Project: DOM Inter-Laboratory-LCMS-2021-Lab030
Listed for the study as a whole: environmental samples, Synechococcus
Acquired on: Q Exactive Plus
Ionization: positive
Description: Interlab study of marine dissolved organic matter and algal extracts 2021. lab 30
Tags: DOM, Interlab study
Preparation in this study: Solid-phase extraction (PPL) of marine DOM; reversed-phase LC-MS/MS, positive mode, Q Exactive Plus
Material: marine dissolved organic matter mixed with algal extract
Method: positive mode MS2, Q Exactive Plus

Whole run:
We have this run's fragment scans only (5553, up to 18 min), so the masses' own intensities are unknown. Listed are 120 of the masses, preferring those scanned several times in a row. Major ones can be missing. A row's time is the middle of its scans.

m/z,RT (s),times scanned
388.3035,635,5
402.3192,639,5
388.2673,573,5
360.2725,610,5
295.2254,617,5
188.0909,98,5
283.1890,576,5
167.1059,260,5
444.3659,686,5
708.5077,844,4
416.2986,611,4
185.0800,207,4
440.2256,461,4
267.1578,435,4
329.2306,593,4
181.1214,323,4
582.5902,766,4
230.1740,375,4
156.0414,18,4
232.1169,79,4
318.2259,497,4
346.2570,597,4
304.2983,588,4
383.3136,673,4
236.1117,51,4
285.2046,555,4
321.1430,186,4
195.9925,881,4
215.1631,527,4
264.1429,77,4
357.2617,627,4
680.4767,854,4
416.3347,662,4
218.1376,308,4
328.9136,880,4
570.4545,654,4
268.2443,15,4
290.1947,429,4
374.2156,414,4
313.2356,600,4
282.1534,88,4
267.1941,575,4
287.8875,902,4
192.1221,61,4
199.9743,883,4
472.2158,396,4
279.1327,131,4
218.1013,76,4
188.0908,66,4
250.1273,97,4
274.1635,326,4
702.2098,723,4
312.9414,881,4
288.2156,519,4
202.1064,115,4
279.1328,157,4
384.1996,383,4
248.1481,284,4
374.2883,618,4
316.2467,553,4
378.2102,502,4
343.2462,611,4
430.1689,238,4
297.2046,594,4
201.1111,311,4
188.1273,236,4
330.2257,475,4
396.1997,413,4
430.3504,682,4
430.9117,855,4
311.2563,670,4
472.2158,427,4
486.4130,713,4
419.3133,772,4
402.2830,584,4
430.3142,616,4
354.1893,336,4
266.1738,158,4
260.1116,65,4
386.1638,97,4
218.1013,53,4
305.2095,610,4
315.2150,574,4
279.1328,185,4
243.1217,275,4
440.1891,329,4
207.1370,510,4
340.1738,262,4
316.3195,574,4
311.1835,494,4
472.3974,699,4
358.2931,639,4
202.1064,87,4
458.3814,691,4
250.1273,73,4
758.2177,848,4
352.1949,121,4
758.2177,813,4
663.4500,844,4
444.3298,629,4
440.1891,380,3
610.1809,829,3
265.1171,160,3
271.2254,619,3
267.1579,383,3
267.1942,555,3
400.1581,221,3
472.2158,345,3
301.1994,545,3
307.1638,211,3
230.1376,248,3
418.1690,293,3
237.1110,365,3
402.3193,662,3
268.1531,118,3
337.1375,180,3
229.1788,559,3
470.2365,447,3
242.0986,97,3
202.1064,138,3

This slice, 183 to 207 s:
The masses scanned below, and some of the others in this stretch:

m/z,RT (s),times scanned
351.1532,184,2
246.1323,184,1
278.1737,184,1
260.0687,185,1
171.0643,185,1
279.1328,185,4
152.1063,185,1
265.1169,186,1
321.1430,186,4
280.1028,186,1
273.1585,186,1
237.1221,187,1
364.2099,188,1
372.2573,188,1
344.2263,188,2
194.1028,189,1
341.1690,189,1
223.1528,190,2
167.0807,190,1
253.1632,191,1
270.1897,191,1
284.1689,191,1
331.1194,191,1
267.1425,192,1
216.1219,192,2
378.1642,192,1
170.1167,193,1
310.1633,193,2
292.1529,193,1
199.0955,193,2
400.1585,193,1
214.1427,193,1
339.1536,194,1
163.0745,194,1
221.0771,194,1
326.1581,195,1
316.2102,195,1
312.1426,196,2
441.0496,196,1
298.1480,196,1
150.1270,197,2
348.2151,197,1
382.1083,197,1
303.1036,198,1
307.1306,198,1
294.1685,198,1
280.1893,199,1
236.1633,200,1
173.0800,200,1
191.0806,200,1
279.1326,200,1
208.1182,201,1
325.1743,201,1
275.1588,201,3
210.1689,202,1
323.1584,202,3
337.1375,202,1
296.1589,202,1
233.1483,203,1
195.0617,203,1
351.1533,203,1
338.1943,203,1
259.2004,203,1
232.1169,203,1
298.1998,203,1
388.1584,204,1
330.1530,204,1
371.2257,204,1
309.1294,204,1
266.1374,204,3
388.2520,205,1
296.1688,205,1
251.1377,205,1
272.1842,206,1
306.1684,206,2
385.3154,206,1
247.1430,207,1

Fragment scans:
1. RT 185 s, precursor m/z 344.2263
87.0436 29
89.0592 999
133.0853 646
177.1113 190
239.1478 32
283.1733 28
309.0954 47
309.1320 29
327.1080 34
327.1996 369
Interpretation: Best structure, with high confidence: heptaethylene glycol, OCCOCCOCCOCCOCCOCCOCCO (C14H30O8, [M+NH4]+).
Possible structures for C14H30O8 [M+NH4]+ (probability):
- heptaethylene glycol, OCCOCCOCCOCCOCCOCCOCCO: 95%
- other: 5%
Assigned peaks:
- 89.0592: C4H9O2+ (piece *CCOCCO)
- 133.0853: C6H13O3+ (piece *CCOCCOCCO)
- 177.1113: C8H17O4+ (piece *CCOCCOCCOCCO)
- 327.1996: C14H31O8+ (NH3 lost)

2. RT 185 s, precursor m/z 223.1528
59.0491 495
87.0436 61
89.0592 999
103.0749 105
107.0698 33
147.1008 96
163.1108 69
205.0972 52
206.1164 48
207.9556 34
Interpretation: C10H23O5+; most likely C10H22O5 as [M+H]+. No structure assigned.
Assigned peaks:
- 59.0491: C3H7O+
- 87.0436: C4H7O2+
- 89.0592: C4H9O2+
- 103.0749: C5H11O2+
- 147.1008: C7H15O3+ (C3H8O2 lost)

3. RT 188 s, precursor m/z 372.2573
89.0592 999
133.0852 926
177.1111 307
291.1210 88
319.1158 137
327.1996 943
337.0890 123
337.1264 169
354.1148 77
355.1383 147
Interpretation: C16H38NO8+; most likely C16H34O8 as [M+NH4]+. No structure assigned.
Possible structures for C16H34O8 [M+NH4]+ (probability):
- CCOCCOCCOCCOCCOCCOCCOCCO: 20%
- other: 80%
Assigned peaks:
- 89.0592: C4H9O2+
- 133.0852: C6H13O3+
- 177.1111: C8H17O4+
- 327.1996: C14H31O8+ (C2H7N lost)

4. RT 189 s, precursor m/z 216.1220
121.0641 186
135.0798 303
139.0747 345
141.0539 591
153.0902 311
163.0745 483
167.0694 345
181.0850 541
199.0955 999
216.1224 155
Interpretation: Composition C10H18NO4+; not identified further.
Assigned peaks:
- 121.0641: C8H9O+
- 135.0798: C9H11O+
- 139.0747: C8H11O2+ (C2H7NO2 lost)
- 141.0539: C7H9O3+ (C3H9NO lost)
- 153.0902: C9H13O2+ (CH5NO2 lost)
- 163.0745: C10H11O2+ (2 H2O + NH3 lost)
- 167.0694: C9H11O3+
- 181.0850: C10H13O3+ (H2O + NH3 lost)
- 199.0955: C10H15O4+ (NH3 lost)
- 216.1224: C10H18NO4+ precursor

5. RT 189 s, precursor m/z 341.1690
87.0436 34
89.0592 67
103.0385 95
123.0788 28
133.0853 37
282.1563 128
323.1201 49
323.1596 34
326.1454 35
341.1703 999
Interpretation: Ion formula probably C16H25N2O6+. Another ion of the same compound would help confirm this.
Assigned peaks:
- 87.0436: C4H7O2+
- 89.0592: C4H9O2+
- 103.0385: C4H7O3+
- 133.0853: C6H13O3+
- 282.1563: C14H22N2O4+•
- 326.1454: C15H22N2O6+•
- 341.1703: C16H25N2O6+ precursor

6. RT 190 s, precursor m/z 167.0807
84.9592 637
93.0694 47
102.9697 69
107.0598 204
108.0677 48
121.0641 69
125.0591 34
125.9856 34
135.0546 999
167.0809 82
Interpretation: C8H11N2O2+; most likely C8H10N2O2 as [M+H]+. No structure assigned.
Assigned peaks:
- 93.0694: C7H9+ (CH2N2O2 lost)
- 107.0598: C6H7N2+ (C2H4O2 lost)
- 135.0546: C7H7N2O+ (CH4O lost)
- 167.0809: C8H11N2O2+ precursor

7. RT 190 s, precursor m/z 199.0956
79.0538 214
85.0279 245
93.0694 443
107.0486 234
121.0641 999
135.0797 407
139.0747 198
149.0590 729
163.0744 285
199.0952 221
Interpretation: Composition C10H15O4+; not identified further.
Assigned peaks:
- 79.0538: C6H7+
- 85.0279: C4H5O2+
- 93.0694: C7H9+
- 107.0486: C7H7O+ (C3H8O3 lost)
- 121.0641: C8H9O+ (C2H6O3 lost)
- 135.0797: C9H11O+ (CH2O2 + H2O lost)
- 139.0747: C8H11O2+ (C2H4O2 lost)
- 149.0590: C9H9O2+
- 163.0744: C10H11O2+ (2 H2O lost)
- 199.0952: C10H15O4+ precursor

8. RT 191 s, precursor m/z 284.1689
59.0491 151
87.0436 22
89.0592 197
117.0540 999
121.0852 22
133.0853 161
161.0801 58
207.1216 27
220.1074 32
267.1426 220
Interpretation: [M+NH4]+ of C11H22O7; best candidate, uncertain: COC(=O)COCCOCCOCCOCCO.
Possible structures for C11H22O7 [M+NH4]+ (probability):
- COC(=O)COCCOCCOCCOCCO: 69%
- other: 31%
Assigned peaks:
- 59.0491: C3H7O+
- 89.0592: C4H9O2+
- 117.0540: C5H9O3+
- 133.0853: C6H13O3+
- 267.1426: C11H23O7+ (NH3 lost)

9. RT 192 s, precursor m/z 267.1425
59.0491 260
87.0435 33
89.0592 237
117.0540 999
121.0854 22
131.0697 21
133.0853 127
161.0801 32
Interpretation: Appears at about the same time as scan 8, and the two masses fit one molecule, C11H22O7, as [M+NH4]+ there and [M+H]+ here. That would make the ion C11H23O7+.
Assigned peaks:
- 59.0491: C3H7O+
- 89.0592: C4H9O2+
- 117.0540: C5H9O3+
- 133.0853: C6H13O3+

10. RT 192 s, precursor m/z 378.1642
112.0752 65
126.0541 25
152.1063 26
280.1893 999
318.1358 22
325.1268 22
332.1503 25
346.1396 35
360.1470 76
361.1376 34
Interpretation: Ion formula probably C18H24N3O6+. Another ion of the same compound would help confirm this.

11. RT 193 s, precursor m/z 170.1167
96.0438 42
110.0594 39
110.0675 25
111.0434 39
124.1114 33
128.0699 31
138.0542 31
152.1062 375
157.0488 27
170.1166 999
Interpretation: Composition C9H16NO2+; not identified further.
Assigned peaks:
- 96.0438: C5H6NO+ (C4H10O lost)
- 110.0594: C6H8NO+ (C3H8O lost)
- 111.0434: C6H7O2+ (C3H9N lost)
- 124.1114: C8H14N+ (CH2O2 lost)
- 128.0699: C6H10NO2+ (C3H6 lost)
- 152.1062: C9H14NO+ (H2O lost)
- 170.1166: C9H16NO2+ precursor

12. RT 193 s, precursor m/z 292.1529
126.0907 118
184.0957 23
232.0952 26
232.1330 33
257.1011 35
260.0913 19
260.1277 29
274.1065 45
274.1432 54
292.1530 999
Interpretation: Composition C16H22NO4+; not identified further.
Assigned peaks:
- 126.0907: C7H12NO+
- 184.0957: C9H14NO3+
- 232.0952: C13H14NO3+ (C3H8O lost)
- 260.1277: C15H18NO3+ (CH4O lost)
- 274.1432: C16H20NO3+ (H2O lost)
- 292.1530: C16H22NO4+ precursor

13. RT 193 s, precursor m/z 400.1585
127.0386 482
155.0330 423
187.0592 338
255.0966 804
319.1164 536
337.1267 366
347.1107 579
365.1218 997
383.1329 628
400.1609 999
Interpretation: Mass differences fit NH3 to 383.1329, H2O + NH3 to 365.1218. Fragments with one fitting formula: 155.0330 C7H7O4+, 127.0386 C6H7O3+.

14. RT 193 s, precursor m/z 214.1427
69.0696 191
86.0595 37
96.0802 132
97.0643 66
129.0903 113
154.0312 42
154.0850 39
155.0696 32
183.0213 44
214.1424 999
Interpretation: Composition C11H20NO3+; not identified further.
Assigned peaks:
- 69.0696: C5H9+
- 86.0595: C4H8NO+
- 96.0802: C6H10N+
- 97.0643: C6H9O+
- 129.0903: C7H13O2+ (C4H7NO lost)
- 154.0850: C8H12NO2+ (C3H8O lost)
- 155.0696: C8H11O3+ (C3H9N lost)
- 214.1424: C11H20NO3+ precursor

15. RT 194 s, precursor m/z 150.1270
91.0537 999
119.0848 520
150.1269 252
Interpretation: Composition C10H16N+; not identified further.
Assigned peaks:
- 91.0537: C7H7+ (C3H9N lost)
- 119.0848: C9H11+ (CH5N lost)
- 150.1269: C10H16N+ precursor

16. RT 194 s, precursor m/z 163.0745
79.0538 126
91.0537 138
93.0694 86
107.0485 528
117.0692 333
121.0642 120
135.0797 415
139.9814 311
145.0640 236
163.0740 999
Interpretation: Composition C10H11O2+; not identified further.
Assigned peaks:
- 79.0538: C6H7+ (C4H4O2 lost)
- 91.0537: C7H7+ (C3H4O2 lost)
- 93.0694: C7H9+ (C3H2O2 lost)
- 107.0485: C7H7O+ (C3H4O lost)
- 117.0692: C9H9+ (CH2O2 lost)
- 121.0642: C8H9O+ (C2H2O lost)
- 135.0797: C9H11O+ (CO lost)
- 145.0640: C10H9O+ (H2O lost)
- 163.0740: C10H11O2+ precursor

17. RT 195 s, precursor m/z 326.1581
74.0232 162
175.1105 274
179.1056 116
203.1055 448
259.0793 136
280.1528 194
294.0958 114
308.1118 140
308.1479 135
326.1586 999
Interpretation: C16H24NO6+; most likely C16H23NO6 as [M+H]+. No structure assigned.
Assigned peaks:
- 74.0232: C2H4NO2+
- 175.1105: C12H15O+
- 179.1056: C11H15O2+
- 203.1055: C13H15O2+
- 280.1528: C15H22NO4+ (CH2O2 lost)
- 308.1479: C16H22NO5+ (H2O lost)
- 326.1586: C16H24NO6+ precursor

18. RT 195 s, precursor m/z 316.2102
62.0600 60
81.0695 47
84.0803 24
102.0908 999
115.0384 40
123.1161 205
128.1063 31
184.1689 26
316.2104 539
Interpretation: C16H30NO5+; most likely C16H29NO5 as [M+H]+. No structure assigned. Class: Fatty Acyls.
Possible structures for C16H29NO5 [M+H]+ (probability):
- COC(=O)CCC(=O)OCCN1C(C)(C)CC(O)CC1(C)C: 11%
- CC1(C)CC(OC(=O)CCCC(=O)O)CC(C)(C)N1CCO (in silico): 3%
- COC(=O)CCC(=O)OC1CC(C)(C)N(CCO)C(C)(C)C1 (in silico): 3%
- other: 83%
Assigned peaks:
- 62.0600: C2H8NO+
- 81.0695: C6H9+
- 102.0908: C5H12NO+
- 115.0384: C5H7O3+
- 123.1161: C9H15+
- 316.2104: C16H30NO5+ precursor

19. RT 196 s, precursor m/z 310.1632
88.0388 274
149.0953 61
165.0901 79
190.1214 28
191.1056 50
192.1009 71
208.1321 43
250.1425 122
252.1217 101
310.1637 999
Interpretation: Composition C16H24NO5+; not identified further.
Assigned peaks:
- 88.0388: C3H6NO2+
- 149.0953: C10H13O+
- 165.0901: C10H13O2+
- 190.1214: C12H16NO+
- 191.1056: C12H15O2+
- 192.1009: C11H14NO2+
- 208.1321: C12H18NO2+
- 250.1425: C14H20NO3+ (C2H4O2 lost)
- 252.1217: C13H18NO4+ (C3H6O lost)
- 310.1637: C16H24NO5+ precursor

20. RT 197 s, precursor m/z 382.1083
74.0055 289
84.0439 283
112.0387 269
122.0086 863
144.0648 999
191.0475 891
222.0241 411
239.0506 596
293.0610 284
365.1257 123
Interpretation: C13H24N3O6S2+; most likely C13H23N3O6S2 as [M+H]+. No structure assigned.
Assigned peaks:
- 74.0055: C2H4NS+
- 84.0439: C4H6NO+
- 112.0387: C5H6NO2+
- 144.0648: C6H10NO3+
- 191.0475: C6H11N2O3S+
- 222.0241: C7H12NO3S2+
- 239.0506: C7H15N2O3S2+
- 293.0610: C10H17N2O4S2+ (C3H7NO2 lost)

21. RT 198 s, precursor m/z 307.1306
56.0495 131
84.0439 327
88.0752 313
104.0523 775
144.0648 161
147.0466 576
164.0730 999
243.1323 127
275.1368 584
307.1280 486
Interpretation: C12H23N2O5S+; most likely C12H22N2O5S as [M+H]+. No structure assigned.
Possible structures for C12H22N2O5S [M+H]+ (probability):
- COC(=O)C(N)CCC(=O)NC(CCSC)C(=O)OC (in silico): 21%
- other: 79%
Assigned peaks:
- 56.0495: C3H6N+
- 84.0439: C4H6NO+
- 88.0752: C4H10NO+
- 104.0523: C4H10NS+
- 144.0648: C6H10NO3+
- 147.0466: C6H11O2S+
- 164.0730: C6H14NO2S+
- 243.1323: C11H19N2O4+ (CH4OS lost)
- 307.1280: C12H23N2O5S+ precursor

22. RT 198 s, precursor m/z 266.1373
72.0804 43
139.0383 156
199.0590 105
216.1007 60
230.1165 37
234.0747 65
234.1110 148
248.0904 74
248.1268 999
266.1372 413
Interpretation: Composition C14H20NO4+; not identified further.
Assigned peaks:
- 72.0804: C4H10N+
- 139.0383: C7H7O3+
- 216.1007: C13H14NO2+
- 234.1110: C13H16NO3+ (CH4O lost)
- 248.1268: C14H18NO3+ (H2O lost)
- 266.1372: C14H20NO4+ precursor

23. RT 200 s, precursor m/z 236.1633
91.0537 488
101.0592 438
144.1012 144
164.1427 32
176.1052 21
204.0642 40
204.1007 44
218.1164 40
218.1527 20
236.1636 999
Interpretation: Composition C14H22NO2+; not identified further.
Possible structures (probability):
- benzyl-(4-methoxy-4-oxobutyl)-dimethylazanium, COC(=O)CCC[N+](C)(C)Cc1ccccc1 as [M]+: 24%
- 5-(1-phenylpropan-2-ylamino)pentanoic acid, CC(Cc1ccccc1)NCCCCC(=O)O as [M+H]+: 5%
- other: 71%
Assigned peaks:
- 91.0537: C7H7+
- 101.0592: C5H9O2+
- 144.1012: C7H14NO2+ (C7H8 lost)
- 164.1427: C11H18N+ (C3H4O2 lost)
- 176.1052: C11H14NO+ (C3H8O lost)
- 218.1527: C14H20NO+ (H2O lost)
- 236.1636: C14H22NO2+ precursor

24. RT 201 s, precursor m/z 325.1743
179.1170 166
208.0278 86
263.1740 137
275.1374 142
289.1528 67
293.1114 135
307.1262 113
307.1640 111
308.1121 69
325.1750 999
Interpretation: Composition C16H25N2O5+; not identified further.
Assigned peaks:
- 179.1170: C10H15N2O+
- 263.1740: C15H23N2O2+ (CH2O3 lost)
- 275.1374: C15H19N2O3+
- 289.1528: C16H21N2O3+ (2 H2O lost)
- 307.1640: C16H23N2O4+ (H2O lost)
- 325.1750: C16H25N2O5+ precursor

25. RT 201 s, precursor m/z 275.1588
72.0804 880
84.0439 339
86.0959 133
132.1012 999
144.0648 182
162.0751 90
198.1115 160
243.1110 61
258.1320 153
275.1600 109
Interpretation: C12H23N2O5+; most likely C12H22N2O5 as [M+H]+. No structure assigned. Class: Carboxylic acids and derivatives.
Possible structures for C12H22N2O5 [M+H]+ (probability):
- COC(=O)C(N)CCC(=O)NC(C(=O)OC)C(C)C (in silico): 14%
- other: 86%
Assigned peaks:
- 72.0804: C4H10N+
- 84.0439: C4H6NO+
- 86.0959: C5H12N+
- 132.1012: C6H14NO2+
- 144.0648: C6H10NO3+
- 162.0751: C6H12NO4+
- 198.1115: C10H16NO3+ (C2H7NO2 lost)
- 258.1320: C12H20NO5+ (NH3 lost)
- 275.1600: C12H23N2O5+ precursor

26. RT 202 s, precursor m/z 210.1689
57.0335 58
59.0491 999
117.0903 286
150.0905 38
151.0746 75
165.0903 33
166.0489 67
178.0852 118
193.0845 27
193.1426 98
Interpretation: C9H24NO4+; most likely C9H20O4 as [M+NH4]+. No structure assigned. Class: Organooxygen compounds.
Assigned peaks:
- 57.0335: C3H5O+
- 59.0491: C3H7O+
- 117.0903: C6H13O2+
- 193.1426: C9H21O4+ (NH3 lost)

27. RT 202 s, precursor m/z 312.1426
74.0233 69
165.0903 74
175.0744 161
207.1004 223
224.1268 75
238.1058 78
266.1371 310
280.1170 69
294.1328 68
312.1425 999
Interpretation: C15H22NO6+; most likely C15H21NO6 as [M+H]+. No structure assigned.
Possible structures for C15H21NO6 [M+H]+ (probability):
- Domoic acid, CC(=CC=CC(C)C(=O)O)C1CNC(C(=O)O)C1CC(=O)O: 21%
- other: 79%
Assigned peaks:
- 74.0233: C2H4NO2+
- 165.0903: C10H13O2+
- 175.0744: C11H11O2+
- 207.1004: C12H15O3+
- 224.1268: C12H18NO3+ (C3H4O3 lost)
- 238.1058: C12H16NO4+ (C3H6O2 lost)
- 266.1371: C14H20NO4+ (CH2O2 lost)
- 280.1170: C14H18NO5+ (CH4O lost)
- 294.1328: C15H20NO5+ (H2O lost)
- 312.1425: C15H22NO6+ precursor

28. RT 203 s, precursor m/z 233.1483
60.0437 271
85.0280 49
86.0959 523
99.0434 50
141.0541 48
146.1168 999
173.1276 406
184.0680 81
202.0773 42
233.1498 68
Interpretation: C10H21N2O4+; most likely C10H20N2O4 as [M+H]+. No structure assigned.
Possible structures for C10H20N2O4 [M+H]+ (probability):
- CCC(C)C(NC(=O)C(N)CO)C(=O)OC (in silico): 12%
- other: 88%
Assigned peaks:
- 60.0437: C2H6NO+
- 85.0280: C4H5O2+
- 86.0959: C5H12N+
- 99.0434: C5H7O2+
- 141.0541: C7H9O3+
- 146.1168: C7H16NO2+ (C3H5NO2 lost)
- 173.1276: C8H17N2O2+ (C2H4O2 lost)
- 233.1498: C10H21N2O4+ precursor

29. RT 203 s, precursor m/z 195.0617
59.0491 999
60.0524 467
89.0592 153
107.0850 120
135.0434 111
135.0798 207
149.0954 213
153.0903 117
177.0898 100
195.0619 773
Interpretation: C8H12NaO4+; most likely C8H12O4 as [M+Na]+. No structure assigned. Another ion of the same compound would help confirm this.
Assigned peaks:
- 59.0491: C3H7O+
- 89.0592: C4H9O2+
- 135.0434: C8H7O2+
- 195.0619: C8H12NaO4+ precursor

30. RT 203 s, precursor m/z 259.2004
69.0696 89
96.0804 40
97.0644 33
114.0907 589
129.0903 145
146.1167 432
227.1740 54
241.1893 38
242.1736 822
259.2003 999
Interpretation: C13H27N2O3+; most likely C13H26N2O3 as [M+H]+. No structure assigned.
Possible structures for C13H26N2O3 [M+H]+ (probability):
- methyl 6-(6-aminohexanoylamino)hexanoate, COC(=O)CCCCCNC(=O)CCCCCN (in silico): 21%
- other: 79%
Assigned peaks:
- 69.0696: C5H9+
- 96.0804: C6H10N+
- 114.0907: C6H12NO+
- 129.0903: C7H13O2+
- 146.1167: C7H16NO2+
- 227.1740: C12H23N2O2+ (CH4O lost)
- 241.1893: C13H25N2O2+ (H2O lost)
- 242.1736: C13H24NO3+ (NH3 lost)
- 259.2003: C13H27N2O3+ precursor

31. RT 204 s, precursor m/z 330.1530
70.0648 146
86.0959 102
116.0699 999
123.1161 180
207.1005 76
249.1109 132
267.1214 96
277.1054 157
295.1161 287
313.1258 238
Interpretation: Composition C15H24NO7+; not identified further.
Assigned peaks:
- 123.1161: C9H15+
- 207.1005: C12H15O3+
- 249.1109: C14H17O4+
- 267.1214: C14H19O5+ (CH5NO2 lost)
- 277.1054: C15H17O5+ (2 H2O + NH3 lost)
- 295.1161: C15H19O6+ (H2O + NH3 lost)
- 313.1258: C15H21O7+ (NH3 lost)

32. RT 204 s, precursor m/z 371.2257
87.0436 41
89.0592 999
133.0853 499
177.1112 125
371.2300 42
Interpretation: Composition C16H35O9+; not identified further.
Assigned peaks:
- 87.0436: C4H7O2+
- 89.0592: C4H9O2+
- 133.0853: C6H13O3+
- 177.1112: C8H17O4+
- 371.2300: C16H35O9+ precursor

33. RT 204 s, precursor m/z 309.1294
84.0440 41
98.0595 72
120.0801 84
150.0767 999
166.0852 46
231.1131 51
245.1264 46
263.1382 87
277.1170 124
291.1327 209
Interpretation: C12H17N6O4+; most likely C12H16N6O4 as [M+H]+. No structure assigned.
Possible structures for C12H16N6O4 [M+H]+ (probability):
- CNC(=O)C1OC(n2cnc3c(NC)ncnc32)C(O)C1O: 27%
- other: 73%
Assigned peaks:
- 84.0440: C4H6NO+
- 98.0595: C5H8NO+
- 120.0801: C8H10N+
- 150.0767: C6H8N5+
- 166.0852: C9H12NO2+

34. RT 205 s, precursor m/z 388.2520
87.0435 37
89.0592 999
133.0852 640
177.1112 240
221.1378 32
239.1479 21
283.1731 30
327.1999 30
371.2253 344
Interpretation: Best structure, with high confidence: Octaethylene glycol, OCCOCCOCCOCCOCCOCCOCCOCCO (C16H34O9, [M+NH4]+).
Possible structures for C16H34O9 [M+NH4]+ (probability):
- Octaethylene glycol, OCCOCCOCCOCCOCCOCCOCCOCCO: 92%
- other: 8%
Assigned peaks:
- 89.0592: C4H9O2+ (piece *CCOCCO)
- 133.0852: C6H13O3+ (piece *CCOCCOCCO)
- 177.1112: C8H17O4+ (piece *CCOCCOCCOCCO)
- 371.2253: C16H35O9+ (NH3 lost)

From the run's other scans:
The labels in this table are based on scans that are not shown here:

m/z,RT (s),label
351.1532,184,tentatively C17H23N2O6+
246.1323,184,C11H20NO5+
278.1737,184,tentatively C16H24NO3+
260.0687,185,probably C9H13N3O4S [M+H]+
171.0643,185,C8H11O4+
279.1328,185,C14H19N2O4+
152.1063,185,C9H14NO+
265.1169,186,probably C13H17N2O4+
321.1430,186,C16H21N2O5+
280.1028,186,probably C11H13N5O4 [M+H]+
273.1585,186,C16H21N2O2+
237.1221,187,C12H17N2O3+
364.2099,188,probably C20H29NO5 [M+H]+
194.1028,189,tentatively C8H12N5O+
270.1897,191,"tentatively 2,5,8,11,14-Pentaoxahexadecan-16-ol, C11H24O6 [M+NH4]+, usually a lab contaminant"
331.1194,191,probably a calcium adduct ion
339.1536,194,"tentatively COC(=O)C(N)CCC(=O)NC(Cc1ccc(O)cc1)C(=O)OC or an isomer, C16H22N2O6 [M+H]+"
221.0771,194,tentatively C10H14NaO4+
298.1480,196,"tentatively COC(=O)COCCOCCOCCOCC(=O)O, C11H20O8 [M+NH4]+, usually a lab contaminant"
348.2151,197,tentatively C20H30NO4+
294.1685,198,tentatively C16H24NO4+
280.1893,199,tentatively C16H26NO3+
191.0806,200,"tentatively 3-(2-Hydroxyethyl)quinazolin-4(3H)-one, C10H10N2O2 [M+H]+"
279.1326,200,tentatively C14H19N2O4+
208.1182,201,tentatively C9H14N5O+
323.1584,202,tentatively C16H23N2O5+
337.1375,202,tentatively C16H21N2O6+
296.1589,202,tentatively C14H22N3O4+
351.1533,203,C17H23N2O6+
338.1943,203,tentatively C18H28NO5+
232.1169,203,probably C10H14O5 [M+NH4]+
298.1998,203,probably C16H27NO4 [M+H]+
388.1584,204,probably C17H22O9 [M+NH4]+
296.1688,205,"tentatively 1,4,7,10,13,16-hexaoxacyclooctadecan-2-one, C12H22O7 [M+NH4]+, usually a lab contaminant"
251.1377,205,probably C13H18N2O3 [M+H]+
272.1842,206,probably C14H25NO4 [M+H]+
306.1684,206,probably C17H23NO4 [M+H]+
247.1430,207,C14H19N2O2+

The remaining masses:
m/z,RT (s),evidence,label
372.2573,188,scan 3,probably C16H34O8 [M+NH4]+
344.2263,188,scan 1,"heptaethylene glycol, C14H30O8 [M+NH4]+, usually a lab contaminant"
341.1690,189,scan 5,tentatively C16H25N2O6+
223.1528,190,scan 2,probably C10H22O5 [M+H]+
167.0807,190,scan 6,probably C8H10N2O2 [M+H]+
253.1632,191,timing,"probably [M+H]+ of the molecule that gives 270.1897 (tentatively 2,5,8,11,14-Pentaoxahexadecan-16-ol), usually a lab contaminant"
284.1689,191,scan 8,"tentatively COC(=O)COCCOCCOCCOCCO, C11H22O7 [M+NH4]+, usually a lab contaminant"
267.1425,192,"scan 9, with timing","probably [M+H]+ of the molecule that gives 284.1689 (tentatively COC(=O)COCCOCCOCCOCCO), usually a lab contaminant"
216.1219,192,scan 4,C10H18NO4+
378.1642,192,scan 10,tentatively C18H24N3O6+
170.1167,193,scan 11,C9H16NO2+
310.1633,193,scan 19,C16H24NO5+
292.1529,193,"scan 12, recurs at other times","C16H22NO4+ (perhaps background, or a peak's tail)"
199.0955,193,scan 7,C10H15O4+
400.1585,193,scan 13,unknown
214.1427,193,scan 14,C11H20NO3+
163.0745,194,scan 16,C10H11O2+
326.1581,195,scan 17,probably C16H23NO6 [M+H]+
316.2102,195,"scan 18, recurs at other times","probably C16H29NO5 [M+H]+ (perhaps background, or a peak's tail)"
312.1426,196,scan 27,probably C15H21NO6 [M+H]+
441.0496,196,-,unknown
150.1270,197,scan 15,C10H16N+
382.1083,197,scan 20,probably C13H23N3O6S2 [M+H]+
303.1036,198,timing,"probably [M+Na]+ of the molecule that gives 298.1480 (tentatively COC(=O)COCCOCCOCCOCC(=O)O), usually a lab contaminant"
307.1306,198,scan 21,probably C12H22N2O5S [M+H]+
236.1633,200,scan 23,C14H22NO2+
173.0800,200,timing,probably [M+H]+ of the molecule that gives 195.0617 (C8H12O4)
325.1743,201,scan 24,C16H25N2O5+
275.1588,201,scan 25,probably C12H22N2O5 [M+H]+
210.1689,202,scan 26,probably C9H20O4 [M+NH4]+
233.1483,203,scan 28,probably C10H20N2O4 [M+H]+
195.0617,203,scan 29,probably C8H12O4 [M+Na]+
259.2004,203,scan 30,probably C13H26N2O3 [M+H]+
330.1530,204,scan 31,C15H24NO7+
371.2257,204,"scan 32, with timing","probably [M+H]+ of the molecule that gives 388.2520 (Octaethylene glycol), usually a lab contaminant"
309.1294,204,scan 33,probably C12H16N6O4 [M+H]+
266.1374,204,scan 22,C14H20NO4+
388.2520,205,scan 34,"Octaethylene glycol, C16H34O9 [M+NH4]+, usually a lab contaminant"
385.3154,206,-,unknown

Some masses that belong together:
- At 191 s, 2 masses probably come from one molecule, tentatively 2,5,8,11,14-Pentaoxahexadecan-16-ol (C11H24O6), usually a lab contaminant: 270.1897 [M+NH4]+ and 253.1632 [M+H]+.
- At 191 s, 2 masses probably come from one molecule, tentatively COC(=O)COCCOCCOCCOCCO (C11H22O7), usually a lab contaminant: 284.1689 [M+NH4]+ and 267.1425 [M+H]+.
- At 196 s, 2 masses probably come from one molecule, tentatively COC(=O)COCCOCCOCCOCC(=O)O (C11H20O8), usually a lab contaminant: 298.1480 [M+NH4]+ and 303.1036 [M+Na]+.
- At 203 s, 2 masses probably come from one molecule, C8H12O4: 195.0617 [M+Na]+ and 173.0800 [M+H]+.
- At 205 s, 2 masses probably come from one molecule, Octaethylene glycol (C16H34O9), usually a lab contaminant: 388.2520 [M+NH4]+ and 371.2257 [M+H]+.